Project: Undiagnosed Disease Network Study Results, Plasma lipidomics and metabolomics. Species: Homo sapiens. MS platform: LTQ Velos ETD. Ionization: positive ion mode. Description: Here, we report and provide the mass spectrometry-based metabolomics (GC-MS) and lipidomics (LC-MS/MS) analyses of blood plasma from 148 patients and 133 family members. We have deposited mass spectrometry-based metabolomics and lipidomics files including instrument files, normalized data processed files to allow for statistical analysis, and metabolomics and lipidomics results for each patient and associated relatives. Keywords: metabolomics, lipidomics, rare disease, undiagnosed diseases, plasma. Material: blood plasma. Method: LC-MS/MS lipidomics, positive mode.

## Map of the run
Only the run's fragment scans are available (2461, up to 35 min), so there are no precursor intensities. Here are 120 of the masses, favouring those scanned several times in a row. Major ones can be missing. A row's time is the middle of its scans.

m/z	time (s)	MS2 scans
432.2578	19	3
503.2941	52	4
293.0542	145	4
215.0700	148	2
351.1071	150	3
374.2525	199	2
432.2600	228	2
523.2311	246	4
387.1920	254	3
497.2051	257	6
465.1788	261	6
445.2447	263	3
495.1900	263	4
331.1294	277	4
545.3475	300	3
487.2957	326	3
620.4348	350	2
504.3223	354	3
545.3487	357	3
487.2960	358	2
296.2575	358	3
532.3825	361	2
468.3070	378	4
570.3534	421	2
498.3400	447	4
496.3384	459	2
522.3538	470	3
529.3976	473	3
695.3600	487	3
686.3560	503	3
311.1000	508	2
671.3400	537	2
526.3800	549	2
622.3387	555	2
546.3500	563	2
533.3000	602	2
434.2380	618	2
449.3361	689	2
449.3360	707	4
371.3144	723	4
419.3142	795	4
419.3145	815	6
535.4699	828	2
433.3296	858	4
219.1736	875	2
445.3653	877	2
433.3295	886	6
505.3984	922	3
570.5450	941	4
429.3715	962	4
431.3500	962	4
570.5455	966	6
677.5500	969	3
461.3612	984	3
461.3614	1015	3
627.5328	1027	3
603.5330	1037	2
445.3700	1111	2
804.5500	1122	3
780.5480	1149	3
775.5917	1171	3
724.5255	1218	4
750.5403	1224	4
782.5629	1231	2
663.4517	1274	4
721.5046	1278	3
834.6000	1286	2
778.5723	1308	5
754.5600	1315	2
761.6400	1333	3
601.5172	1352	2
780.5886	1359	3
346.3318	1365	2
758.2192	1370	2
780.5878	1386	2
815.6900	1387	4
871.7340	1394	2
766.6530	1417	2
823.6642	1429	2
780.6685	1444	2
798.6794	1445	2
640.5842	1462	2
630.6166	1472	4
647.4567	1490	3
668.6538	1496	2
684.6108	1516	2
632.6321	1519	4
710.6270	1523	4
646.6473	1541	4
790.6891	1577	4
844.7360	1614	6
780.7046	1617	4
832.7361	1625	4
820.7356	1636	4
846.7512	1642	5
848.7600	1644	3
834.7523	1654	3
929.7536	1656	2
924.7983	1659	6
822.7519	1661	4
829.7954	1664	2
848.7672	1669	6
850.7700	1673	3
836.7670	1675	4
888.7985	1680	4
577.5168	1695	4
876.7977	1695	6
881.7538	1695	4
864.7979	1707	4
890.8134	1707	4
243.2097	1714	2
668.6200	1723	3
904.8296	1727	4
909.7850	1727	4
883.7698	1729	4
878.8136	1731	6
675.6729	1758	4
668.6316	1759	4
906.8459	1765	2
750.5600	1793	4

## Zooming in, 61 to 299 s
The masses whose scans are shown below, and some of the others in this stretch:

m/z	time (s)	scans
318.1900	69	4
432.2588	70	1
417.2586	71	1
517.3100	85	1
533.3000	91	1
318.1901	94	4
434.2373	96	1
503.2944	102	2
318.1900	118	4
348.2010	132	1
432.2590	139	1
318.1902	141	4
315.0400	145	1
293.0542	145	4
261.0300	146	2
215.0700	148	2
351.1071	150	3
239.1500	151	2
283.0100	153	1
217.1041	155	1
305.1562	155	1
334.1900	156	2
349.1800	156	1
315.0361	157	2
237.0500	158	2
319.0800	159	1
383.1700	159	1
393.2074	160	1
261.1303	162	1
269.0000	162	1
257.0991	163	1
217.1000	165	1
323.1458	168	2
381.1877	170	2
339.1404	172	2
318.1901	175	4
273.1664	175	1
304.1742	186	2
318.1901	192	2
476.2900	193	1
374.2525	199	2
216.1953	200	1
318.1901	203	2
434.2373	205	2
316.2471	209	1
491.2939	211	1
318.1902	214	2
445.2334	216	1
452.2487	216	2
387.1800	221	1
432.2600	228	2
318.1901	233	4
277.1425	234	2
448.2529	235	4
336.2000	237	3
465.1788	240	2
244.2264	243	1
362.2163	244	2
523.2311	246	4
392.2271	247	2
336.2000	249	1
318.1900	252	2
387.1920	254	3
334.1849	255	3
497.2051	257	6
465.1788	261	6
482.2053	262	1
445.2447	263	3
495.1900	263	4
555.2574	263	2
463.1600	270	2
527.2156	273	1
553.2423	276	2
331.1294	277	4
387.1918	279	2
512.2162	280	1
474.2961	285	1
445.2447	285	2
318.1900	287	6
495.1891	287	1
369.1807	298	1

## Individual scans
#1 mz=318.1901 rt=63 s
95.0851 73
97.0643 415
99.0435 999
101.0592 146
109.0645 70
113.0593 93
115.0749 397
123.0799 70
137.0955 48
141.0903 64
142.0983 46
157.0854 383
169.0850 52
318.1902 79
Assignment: Composition C15H28NO6+; not identified further. (p = 0.98).
Assigned peaks: 95.0851: C7H11+; 97.0643: C6H9O+; 99.0435: C5H7O2+; 101.0592: C5H9O2+; 109.0645: C7H9O+; 113.0593: C6H9O2+; 115.0749: C6H11O2+; 123.0799: C8H11O+; 137.0955: C9H13O+; 141.0903: C8H13O2+; 157.0854: C8H13O3+; 169.0850: C9H13O3+; 318.1902: C15H28NO6+ precursor

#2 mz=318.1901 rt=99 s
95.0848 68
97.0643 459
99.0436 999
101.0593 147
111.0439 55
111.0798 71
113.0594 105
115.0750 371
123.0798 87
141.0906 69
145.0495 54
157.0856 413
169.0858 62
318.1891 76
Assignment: Likely formula C15H24O6 ([M+NH4]+, ion C15H28NO6+). (p = 0.93).
Assigned peaks: 95.0848: C7H11+; 97.0643: C6H9O+; 99.0436: C5H7O2+; 101.0593: C5H9O2+; 111.0439: C6H7O2+; 111.0798: C7H11O+; 113.0594: C6H9O2+; 115.0750: C6H11O2+; 123.0798: C8H11O+; 141.0906: C8H13O2+; 145.0495: C6H9O4+; 157.0856: C8H13O3+; 169.0858: C9H13O3+; 318.1891: C15H28NO6+ precursor

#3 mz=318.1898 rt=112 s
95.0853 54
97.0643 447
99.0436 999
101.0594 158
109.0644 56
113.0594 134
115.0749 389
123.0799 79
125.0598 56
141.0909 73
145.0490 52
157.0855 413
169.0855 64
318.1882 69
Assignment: Composition C15H28NO6+; not identified further. (p = 0.98).
Assigned peaks: 95.0853: C7H11+; 97.0643: C6H9O+; 99.0436: C5H7O2+; 101.0594: C5H9O2+; 109.0644: C7H9O+; 113.0594: C6H9O2+; 115.0749: C6H11O2+; 123.0799: C8H11O+; 125.0598: C7H9O2+; 141.0909: C8H13O2+; 145.0490: C6H9O4+; 157.0855: C8H13O3+; 169.0855: C9H13O3+; 318.1882: C15H28NO6+ precursor

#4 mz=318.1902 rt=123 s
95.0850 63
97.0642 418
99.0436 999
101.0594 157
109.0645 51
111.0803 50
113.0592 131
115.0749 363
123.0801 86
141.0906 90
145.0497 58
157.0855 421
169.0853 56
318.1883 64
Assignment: Composition C15H28NO6+; not identified further. (p = 0.99).
Assigned peaks: 95.0850: C7H11+; 97.0642: C6H9O+; 99.0436: C5H7O2+; 101.0594: C5H9O2+; 109.0645: C7H9O+; 111.0803: C7H11O+; 113.0592: C6H9O2+; 115.0749: C6H11O2+; 123.0801: C8H11O+; 141.0906: C8H13O2+; 145.0497: C6H9O4+; 157.0855: C8H13O3+; 169.0853: C9H13O3+; 318.1883: C15H28NO6+ precursor

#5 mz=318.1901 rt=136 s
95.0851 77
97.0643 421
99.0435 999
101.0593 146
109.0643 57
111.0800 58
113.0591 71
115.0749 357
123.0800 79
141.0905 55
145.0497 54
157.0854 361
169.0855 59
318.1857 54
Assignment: Composition C15H28NO6+; not identified further. (p = 0.98).
Assigned peaks: 95.0851: C7H11+; 97.0643: C6H9O+; 99.0435: C5H7O2+; 101.0593: C5H9O2+; 109.0643: C7H9O+; 111.0800: C7H11O+; 113.0591: C6H9O2+; 115.0749: C6H11O2+; 123.0800: C8H11O+; 141.0905: C8H13O2+; 145.0497: C6H9O4+; 157.0854: C8H13O3+; 169.0855: C9H13O3+

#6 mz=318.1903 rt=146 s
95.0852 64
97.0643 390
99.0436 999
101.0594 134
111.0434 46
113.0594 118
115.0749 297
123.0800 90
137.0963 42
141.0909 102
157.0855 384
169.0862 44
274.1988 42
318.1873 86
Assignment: Likely formula C15H24O6 ([M+NH4]+, ion C15H28NO6+). (p = 0.93).
Assigned peaks: 95.0852: C7H11+; 97.0643: C6H9O+; 99.0436: C5H7O2+; 101.0594: C5H9O2+; 111.0434: C6H7O2+; 113.0594: C6H9O2+; 115.0749: C6H11O2+; 123.0800: C8H11O+; 137.0963: C9H13O+; 141.0909: C8H13O2+; 157.0855: C8H13O3+; 169.0862: C9H13O3+; 318.1873: C15H28NO6+ precursor

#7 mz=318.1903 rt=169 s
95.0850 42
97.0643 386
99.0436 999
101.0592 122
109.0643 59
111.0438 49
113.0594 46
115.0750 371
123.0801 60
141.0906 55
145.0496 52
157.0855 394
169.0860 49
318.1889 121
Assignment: Likely formula C15H24O6 ([M+NH4]+, ion C15H28NO6+). (p = 0.93).
Assigned peaks: 95.0850: C7H11+; 97.0643: C6H9O+; 99.0436: C5H7O2+; 101.0592: C5H9O2+; 109.0643: C7H9O+; 111.0438: C6H7O2+; 113.0594: C6H9O2+; 115.0750: C6H11O2+; 123.0801: C8H11O+; 141.0906: C8H13O2+; 145.0496: C6H9O4+; 157.0855: C8H13O3+; 169.0860: C9H13O3+; 318.1889: C15H28NO6+ precursor

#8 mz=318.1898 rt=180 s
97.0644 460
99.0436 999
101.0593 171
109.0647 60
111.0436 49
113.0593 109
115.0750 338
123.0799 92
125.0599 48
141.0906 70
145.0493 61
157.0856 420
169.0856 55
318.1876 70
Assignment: Composition C15H28NO6+; not identified further. (p = 0.99).
Assigned peaks: 97.0644: C6H9O+; 99.0436: C5H7O2+; 101.0593: C5H9O2+; 109.0647: C7H9O+; 111.0436: C6H7O2+; 113.0593: C6H9O2+; 115.0750: C6H11O2+; 123.0799: C8H11O+; 125.0599: C7H9O2+; 141.0906: C8H13O2+; 145.0493: C6H9O4+; 157.0856: C8H13O3+; 169.0856: C9H13O3+; 318.1876: C15H28NO6+ precursor

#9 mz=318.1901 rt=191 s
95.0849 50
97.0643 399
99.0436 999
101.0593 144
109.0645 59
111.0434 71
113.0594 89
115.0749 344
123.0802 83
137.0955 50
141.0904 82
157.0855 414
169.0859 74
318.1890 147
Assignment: Likely formula C15H24O6 ([M+NH4]+, ion C15H28NO6+). (p = 0.93).
Assigned peaks: 95.0849: C7H11+; 97.0643: C6H9O+; 99.0436: C5H7O2+; 101.0593: C5H9O2+; 109.0645: C7H9O+; 111.0434: C6H7O2+; 113.0594: C6H9O2+; 115.0749: C6H11O2+; 123.0802: C8H11O+; 137.0955: C9H13O+; 141.0904: C8H13O2+; 157.0855: C8H13O3+; 169.0859: C9H13O3+; 318.1890: C15H28NO6+ precursor

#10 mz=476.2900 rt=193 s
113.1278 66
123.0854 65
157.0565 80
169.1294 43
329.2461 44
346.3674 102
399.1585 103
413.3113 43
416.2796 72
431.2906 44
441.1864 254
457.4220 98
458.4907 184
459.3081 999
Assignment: Tentative composition C29H38N3O3+. This scan alone may not settle the call. Some main peaks are unassigned, so the spectrum may be mixed.

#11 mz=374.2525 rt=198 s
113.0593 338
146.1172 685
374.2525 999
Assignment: Precursor ion composition C19H36NO6+; no structure assigned.
Assigned peaks: 113.0593: C6H9O2+; 146.1172: C7H16NO2+; 374.2525: C19H36NO6+ precursor

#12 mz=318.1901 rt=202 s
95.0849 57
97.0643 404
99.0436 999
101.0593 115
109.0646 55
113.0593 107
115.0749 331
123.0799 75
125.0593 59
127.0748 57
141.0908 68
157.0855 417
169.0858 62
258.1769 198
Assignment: Likely formula C15H24O6 ([M+NH4]+, ion C15H28NO6+). (p = 0.92).
Assigned peaks: 95.0849: C7H11+; 97.0643: C6H9O+; 99.0436: C5H7O2+; 101.0593: C5H9O2+; 109.0646: C7H9O+; 113.0593: C6H9O2+; 115.0749: C6H11O2+; 123.0799: C8H11O+; 125.0593: C7H9O2+; 127.0748: C7H11O2+; 141.0908: C8H13O2+; 157.0855: C8H13O3+; 169.0858: C9H13O3+

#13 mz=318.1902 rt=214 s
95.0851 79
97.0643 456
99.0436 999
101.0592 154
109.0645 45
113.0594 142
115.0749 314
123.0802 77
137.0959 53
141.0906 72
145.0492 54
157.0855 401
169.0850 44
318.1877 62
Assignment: Composition C15H28NO6+; not identified further. (p = 0.98).
Assigned peaks: 95.0851: C7H11+; 97.0643: C6H9O+; 99.0436: C5H7O2+; 101.0592: C5H9O2+; 109.0645: C7H9O+; 113.0594: C6H9O2+; 115.0749: C6H11O2+; 123.0802: C8H11O+; 137.0959: C9H13O+; 141.0906: C8H13O2+; 145.0492: C6H9O4+; 157.0855: C8H13O3+; 169.0850: C9H13O3+; 318.1877: C15H28NO6+ precursor

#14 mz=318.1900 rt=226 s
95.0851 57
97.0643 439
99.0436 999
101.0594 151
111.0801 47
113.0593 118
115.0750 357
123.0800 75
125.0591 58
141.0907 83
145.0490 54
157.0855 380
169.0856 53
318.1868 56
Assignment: Composition C15H28NO6+; not identified further. (p = 0.98).
Assigned peaks: 95.0851: C7H11+; 97.0643: C6H9O+; 99.0436: C5H7O2+; 101.0594: C5H9O2+; 111.0801: C7H11O+; 113.0593: C6H9O2+; 115.0750: C6H11O2+; 123.0800: C8H11O+; 125.0591: C7H9O2+; 141.0907: C8H13O2+; 145.0490: C6H9O4+; 157.0855: C8H13O3+; 169.0856: C9H13O3+; 318.1868: C15H28NO6+ precursor

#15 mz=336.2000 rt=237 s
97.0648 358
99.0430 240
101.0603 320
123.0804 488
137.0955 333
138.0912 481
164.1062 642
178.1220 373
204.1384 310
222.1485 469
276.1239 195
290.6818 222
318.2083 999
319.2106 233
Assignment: Tentative composition C15H30NO7+. This ion alone may not settle the call. (p = 0.67).
Assigned peaks: 97.0648: C6H9O+; 99.0430: C5H7O2+; 101.0603: C5H9O2+; 123.0804: C8H11O+; 137.0955: C9H13O+; 138.0912: C8H12NO+; 164.1062: C10H14NO+; 178.1220: C11H16NO+; 204.1384: C13H18NO+; 222.1485: C13H20NO2+

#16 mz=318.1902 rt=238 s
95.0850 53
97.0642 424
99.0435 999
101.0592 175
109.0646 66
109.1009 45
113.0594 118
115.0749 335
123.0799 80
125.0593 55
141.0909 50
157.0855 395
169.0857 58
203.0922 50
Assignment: Likely formula C15H24O6 ([M+NH4]+, ion C15H28NO6+). (p = 0.88).
Assigned peaks: 95.0850: C7H11+; 97.0642: C6H9O+; 99.0435: C5H7O2+; 101.0592: C5H9O2+; 109.0646: C7H9O+; 109.1009: C8H13+; 113.0594: C6H9O2+; 115.0749: C6H11O2+; 123.0799: C8H11O+; 125.0593: C7H9O2+; 141.0909: C8H13O2+; 157.0855: C8H13O3+; 169.0857: C9H13O3+
Chance of each structure for C15H24O6 [M+NH4]+: CC=COC1C(C2COC(C)(C)O2)OC2OC(C)(C)OC21 0.11; something else 0.89

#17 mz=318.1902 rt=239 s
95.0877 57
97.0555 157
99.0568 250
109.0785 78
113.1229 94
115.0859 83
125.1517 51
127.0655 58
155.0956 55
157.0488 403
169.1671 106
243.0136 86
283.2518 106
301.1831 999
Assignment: Tentative composition C15H28NO6+. This scan alone may not settle the call. Some main peaks are unassigned, so the spectrum may be mixed.

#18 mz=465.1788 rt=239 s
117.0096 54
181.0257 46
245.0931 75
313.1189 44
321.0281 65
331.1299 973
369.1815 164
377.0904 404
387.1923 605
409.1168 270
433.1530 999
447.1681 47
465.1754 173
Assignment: Mass differences fit CH4O to 433.1530, C4H8 to 409.1168. Formula candidates: C20H35O8P2+ 0.80. Top candidate: [M+H]+ of C20H34O8P2. If C20H35O8P2+: assigned ions: 447.1681 C20H33O7P2+, 433.1530 C19H31O7P2+, 409.1168 C16H27O8P2+, 377.0904 C15H23O7P2+, 369.1815 C19H30O5P+, 321.0281 C11H15O7P2+, 313.1189 C15H22O5P+, 245.0931 C11H18O4P+, 181.0257 C5H10O5P+.

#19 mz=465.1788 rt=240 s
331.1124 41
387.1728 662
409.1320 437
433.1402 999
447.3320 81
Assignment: Formula candidates: C21H29N4O6S+ 0.23.

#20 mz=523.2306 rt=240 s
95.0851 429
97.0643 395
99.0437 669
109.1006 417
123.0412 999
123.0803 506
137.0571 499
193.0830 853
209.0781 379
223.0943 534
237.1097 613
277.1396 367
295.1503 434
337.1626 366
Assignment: Tentative composition C28H36NaO8+. This scan alone may not settle the call. (p = 0.53).
Assigned peaks: 95.0851: C7H11+; 97.0643: C6H9O+; 99.0437: C5H7O2+; 109.1006: C8H13+; 123.0412: C5H8NaO2+; 123.0803: C8H11O+; 137.0571: C6H10NaO2+; 193.0830: C9H14NaO3+; 209.0781: C9H14NaO4+; 223.0943: C10H16NaO4+; 237.1097: C11H18NaO4+; 277.1396: C14H22NaO4+; 295.1503: C14H24NaO5+; 337.1626: C18H25O6+

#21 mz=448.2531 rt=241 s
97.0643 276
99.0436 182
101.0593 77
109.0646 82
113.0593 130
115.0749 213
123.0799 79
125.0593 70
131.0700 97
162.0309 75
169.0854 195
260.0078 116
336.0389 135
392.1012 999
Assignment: By mass alone: 131.0700 C6H11O3+, 125.0593 C7H9O2+, 123.0799 C8H11O+, 115.0749 C6H11O2+, 113.0593 C6H9O2+, 109.0646 C7H9O+, 101.0593 C5H9O2+, 99.0436 C5H7O2+, 97.0643 C6H9O+.

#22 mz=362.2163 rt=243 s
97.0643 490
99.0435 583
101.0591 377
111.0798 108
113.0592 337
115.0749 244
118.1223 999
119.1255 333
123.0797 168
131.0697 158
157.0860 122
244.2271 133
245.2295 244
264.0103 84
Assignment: Composition C17H32NO7+; not identified further. This scan alone may not settle the call. (p = 0.95).
Assigned peaks: 97.0643: C6H9O+; 99.0435: C5H7O2+; 101.0591: C5H9O2+; 111.0798: C7H11O+; 113.0592: C6H9O2+; 115.0749: C6H11O2+; 123.0797: C8H11O+; 131.0697: C6H11O3+; 157.0860: C8H13O3+; 244.2271: C14H30NO2+

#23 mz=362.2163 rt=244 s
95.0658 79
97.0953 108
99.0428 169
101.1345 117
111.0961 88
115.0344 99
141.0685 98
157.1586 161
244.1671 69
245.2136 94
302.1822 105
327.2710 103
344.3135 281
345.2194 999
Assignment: Composition C17H32NO7+; not identified further. This scan alone may not settle the call. Some main peaks are unassigned, so the spectrum may be mixed.

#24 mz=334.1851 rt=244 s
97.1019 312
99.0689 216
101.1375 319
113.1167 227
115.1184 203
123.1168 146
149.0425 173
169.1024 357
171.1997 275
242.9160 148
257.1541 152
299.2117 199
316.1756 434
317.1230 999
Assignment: Composition C15H28NO7+; not identified further. This scan alone may not settle the call.

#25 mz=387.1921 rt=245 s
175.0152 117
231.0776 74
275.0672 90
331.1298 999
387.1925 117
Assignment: Mass differences fit C4H8 to 331.1298. Formula candidates: C19H32O6P+ 0.51. If C19H32O6P+: assigned ions: 331.1298 C15H24O6P+, 275.0672 C11H16O6P+, 231.0776 C10H16O4P+, 175.0152 C6H8O4P+.

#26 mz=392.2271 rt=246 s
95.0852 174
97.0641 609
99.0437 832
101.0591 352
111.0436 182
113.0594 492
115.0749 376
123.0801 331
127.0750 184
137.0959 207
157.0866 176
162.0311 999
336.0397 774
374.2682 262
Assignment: Tentative composition C18H34NO8+. This scan alone may not settle the call. (p = 0.76).
Assigned peaks: 95.0852: C7H11+; 97.0641: C6H9O+; 99.0437: C5H7O2+; 101.0591: C5H9O2+; 111.0436: C6H7O2+; 113.0594: C6H9O2+; 115.0749: C6H11O2+; 123.0801: C8H11O+; 127.0750: C7H11O2+; 137.0959: C9H13O+; 162.0311: C9H6O3+•

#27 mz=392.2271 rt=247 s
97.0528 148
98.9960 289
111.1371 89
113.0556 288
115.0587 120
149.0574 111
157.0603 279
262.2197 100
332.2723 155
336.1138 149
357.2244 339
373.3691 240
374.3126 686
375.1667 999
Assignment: Tentative composition C18H34NO8+. This scan alone may not settle the call. Some main peaks are unassigned, so the spectrum may be mixed.

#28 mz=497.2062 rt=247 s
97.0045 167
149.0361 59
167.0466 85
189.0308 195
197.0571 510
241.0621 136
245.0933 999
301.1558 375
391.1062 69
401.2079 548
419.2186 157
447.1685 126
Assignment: Tentative composition C21H39O9P2+. (p = 0.51).
Assigned peaks: 97.0045: CH6O3P+; 149.0361: C5H10O3P+; 167.0466: C5H12O4P+; 189.0308: C7H10O4P+; 197.0571: C6H14O5P+; 241.0621: C11H14O4P+; 245.0933: C11H18O4P+; 301.1558: C15H26O4P+; 401.2079: C20H34O6P+; 447.1685: C20H33O7P2+

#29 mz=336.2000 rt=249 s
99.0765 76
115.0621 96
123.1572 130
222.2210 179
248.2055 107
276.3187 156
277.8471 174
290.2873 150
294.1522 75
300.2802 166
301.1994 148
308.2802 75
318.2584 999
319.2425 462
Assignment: Tentative composition C15H30NO7+. This ion alone may not settle the call. Some main peaks are unassigned, so the spectrum may be mixed.

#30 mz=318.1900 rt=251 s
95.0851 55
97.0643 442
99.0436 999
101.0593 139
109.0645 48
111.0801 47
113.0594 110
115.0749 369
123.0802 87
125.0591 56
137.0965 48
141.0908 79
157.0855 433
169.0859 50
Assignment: Likely formula C15H24O6 ([M+NH4]+, ion C15H28NO6+). (p = 0.93).
Assigned peaks: 95.0851: C7H11+; 97.0643: C6H9O+; 99.0436: C5H7O2+; 101.0593: C5H9O2+; 109.0645: C7H9O+; 111.0801: C7H11O+; 113.0594: C6H9O2+; 115.0749: C6H11O2+; 123.0802: C8H11O+; 125.0591: C7H9O2+; 137.0965: C9H13O+; 141.0908: C8H13O2+; 157.0855: C8H13O3+; 169.0859: C9H13O3+

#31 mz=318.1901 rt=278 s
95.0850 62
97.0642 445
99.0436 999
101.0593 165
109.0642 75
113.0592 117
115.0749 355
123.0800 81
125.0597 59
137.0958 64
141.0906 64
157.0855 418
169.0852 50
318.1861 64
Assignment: Composition C15H28NO6+; not identified further. (p = 0.98).
Assigned peaks: 95.0850: C7H11+; 97.0642: C6H9O+; 99.0436: C5H7O2+; 101.0593: C5H9O2+; 109.0642: C7H9O+; 113.0592: C6H9O2+; 115.0749: C6H11O2+; 123.0800: C8H11O+; 125.0597: C7H9O2+; 137.0958: C9H13O+; 141.0906: C8H13O2+; 157.0855: C8H13O3+; 169.0852: C9H13O3+

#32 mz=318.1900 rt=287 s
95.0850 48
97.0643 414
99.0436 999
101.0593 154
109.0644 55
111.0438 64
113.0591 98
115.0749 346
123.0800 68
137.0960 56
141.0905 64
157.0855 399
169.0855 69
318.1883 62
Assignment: Composition C15H28NO6+; not identified further. (p = 0.99).
Assigned peaks: 95.0850: C7H11+; 97.0643: C6H9O+; 99.0436: C5H7O2+; 101.0593: C5H9O2+; 109.0644: C7H9O+; 111.0438: C6H7O2+; 113.0591: C6H9O2+; 115.0749: C6H11O2+; 123.0800: C8H11O+; 137.0960: C9H13O+; 141.0905: C8H13O2+; 157.0855: C8H13O3+; 169.0855: C9H13O3+; 318.1883: C15H28NO6+ precursor

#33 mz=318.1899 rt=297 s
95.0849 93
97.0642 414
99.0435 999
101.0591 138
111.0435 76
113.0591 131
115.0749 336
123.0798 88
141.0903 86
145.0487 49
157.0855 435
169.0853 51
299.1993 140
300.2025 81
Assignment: Likely formula C15H24O6 ([M+NH4]+, ion C15H28NO6+). (p = 0.92).
Assigned peaks: 95.0849: C7H11+; 97.0642: C6H9O+; 99.0435: C5H7O2+; 101.0591: C5H9O2+; 111.0435: C6H7O2+; 113.0591: C6H9O2+; 115.0749: C6H11O2+; 123.0798: C8H11O+; 141.0903: C8H13O2+; 145.0487: C6H9O4+; 157.0855: C8H13O3+; 169.0853: C9H13O3+

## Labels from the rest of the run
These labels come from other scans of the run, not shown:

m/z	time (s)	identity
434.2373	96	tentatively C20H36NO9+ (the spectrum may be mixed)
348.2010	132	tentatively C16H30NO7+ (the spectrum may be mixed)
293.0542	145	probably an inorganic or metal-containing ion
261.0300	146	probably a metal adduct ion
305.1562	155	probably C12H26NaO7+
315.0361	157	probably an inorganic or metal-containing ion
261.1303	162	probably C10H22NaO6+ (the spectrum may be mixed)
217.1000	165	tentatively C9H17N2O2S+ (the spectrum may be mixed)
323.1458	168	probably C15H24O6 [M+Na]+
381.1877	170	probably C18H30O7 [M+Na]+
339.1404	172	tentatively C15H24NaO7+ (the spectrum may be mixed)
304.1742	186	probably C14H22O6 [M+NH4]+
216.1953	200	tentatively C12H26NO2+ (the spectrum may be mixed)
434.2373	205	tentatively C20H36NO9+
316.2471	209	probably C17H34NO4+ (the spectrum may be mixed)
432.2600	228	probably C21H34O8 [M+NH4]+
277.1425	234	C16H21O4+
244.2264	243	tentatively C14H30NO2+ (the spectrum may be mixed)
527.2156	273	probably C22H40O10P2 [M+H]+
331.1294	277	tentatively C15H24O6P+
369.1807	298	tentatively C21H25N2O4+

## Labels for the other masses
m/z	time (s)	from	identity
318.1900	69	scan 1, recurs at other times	C15H28NO6+ (perhaps background, or a peak's tail)
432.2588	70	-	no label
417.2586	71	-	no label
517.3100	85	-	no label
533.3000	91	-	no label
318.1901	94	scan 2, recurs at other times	probably C15H24O6 [M+NH4]+ (perhaps background, or a peak's tail)
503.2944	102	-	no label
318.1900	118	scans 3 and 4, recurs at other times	C15H28NO6+ (perhaps background, or a peak's tail)
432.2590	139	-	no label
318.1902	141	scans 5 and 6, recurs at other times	probably C15H24O6 [M+NH4]+ (perhaps background, or a peak's tail)
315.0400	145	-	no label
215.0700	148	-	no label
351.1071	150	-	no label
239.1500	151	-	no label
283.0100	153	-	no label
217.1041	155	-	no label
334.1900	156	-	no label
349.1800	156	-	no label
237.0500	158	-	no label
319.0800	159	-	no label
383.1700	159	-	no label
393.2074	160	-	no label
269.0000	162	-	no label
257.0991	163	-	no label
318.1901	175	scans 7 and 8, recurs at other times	probably C15H24O6 [M+NH4]+ (perhaps background, or a peak's tail)
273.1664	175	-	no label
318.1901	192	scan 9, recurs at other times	probably C15H24O6 [M+NH4]+ (perhaps background, or a peak's tail)
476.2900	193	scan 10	tentatively C29H38N3O3+ (the spectrum may be mixed)
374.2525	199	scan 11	C19H36NO6+
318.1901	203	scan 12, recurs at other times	probably C15H24O6 [M+NH4]+ (perhaps background, or a peak's tail)
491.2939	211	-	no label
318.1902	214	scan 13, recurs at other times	C15H28NO6+ (perhaps background, or a peak's tail)
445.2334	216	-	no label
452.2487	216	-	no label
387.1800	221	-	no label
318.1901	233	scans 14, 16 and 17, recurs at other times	probably C15H24O6 [M+NH4]+ (perhaps background, or a peak's tail)
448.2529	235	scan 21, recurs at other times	no label (perhaps background, or a peak's tail)
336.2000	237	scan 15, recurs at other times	tentatively C15H30NO7+ (perhaps background, or a peak's tail)
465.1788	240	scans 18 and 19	no label
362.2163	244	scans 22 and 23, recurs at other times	probably C17H32NO7+ (perhaps background, or a peak's tail)
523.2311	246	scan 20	tentatively C28H36NaO8+
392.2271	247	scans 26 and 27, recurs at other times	tentatively C18H34NO8+ (perhaps background, or a peak's tail)
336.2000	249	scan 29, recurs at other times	tentatively C15H30NO7+ (the spectrum may be mixed) (perhaps background, or a peak's tail)
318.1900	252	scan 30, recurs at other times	probably C15H24O6 [M+NH4]+ (perhaps background, or a peak's tail)
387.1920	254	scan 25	no label
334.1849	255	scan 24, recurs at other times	probably C15H28NO7+ (perhaps background, or a peak's tail)
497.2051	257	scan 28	tentatively C21H39O9P2+
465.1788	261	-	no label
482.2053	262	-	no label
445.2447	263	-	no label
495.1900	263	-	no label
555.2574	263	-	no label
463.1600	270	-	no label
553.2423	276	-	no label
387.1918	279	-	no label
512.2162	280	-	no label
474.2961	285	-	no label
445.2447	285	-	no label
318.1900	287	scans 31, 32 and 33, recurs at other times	probably C15H24O6 [M+NH4]+ (perhaps background, or a peak's tail)
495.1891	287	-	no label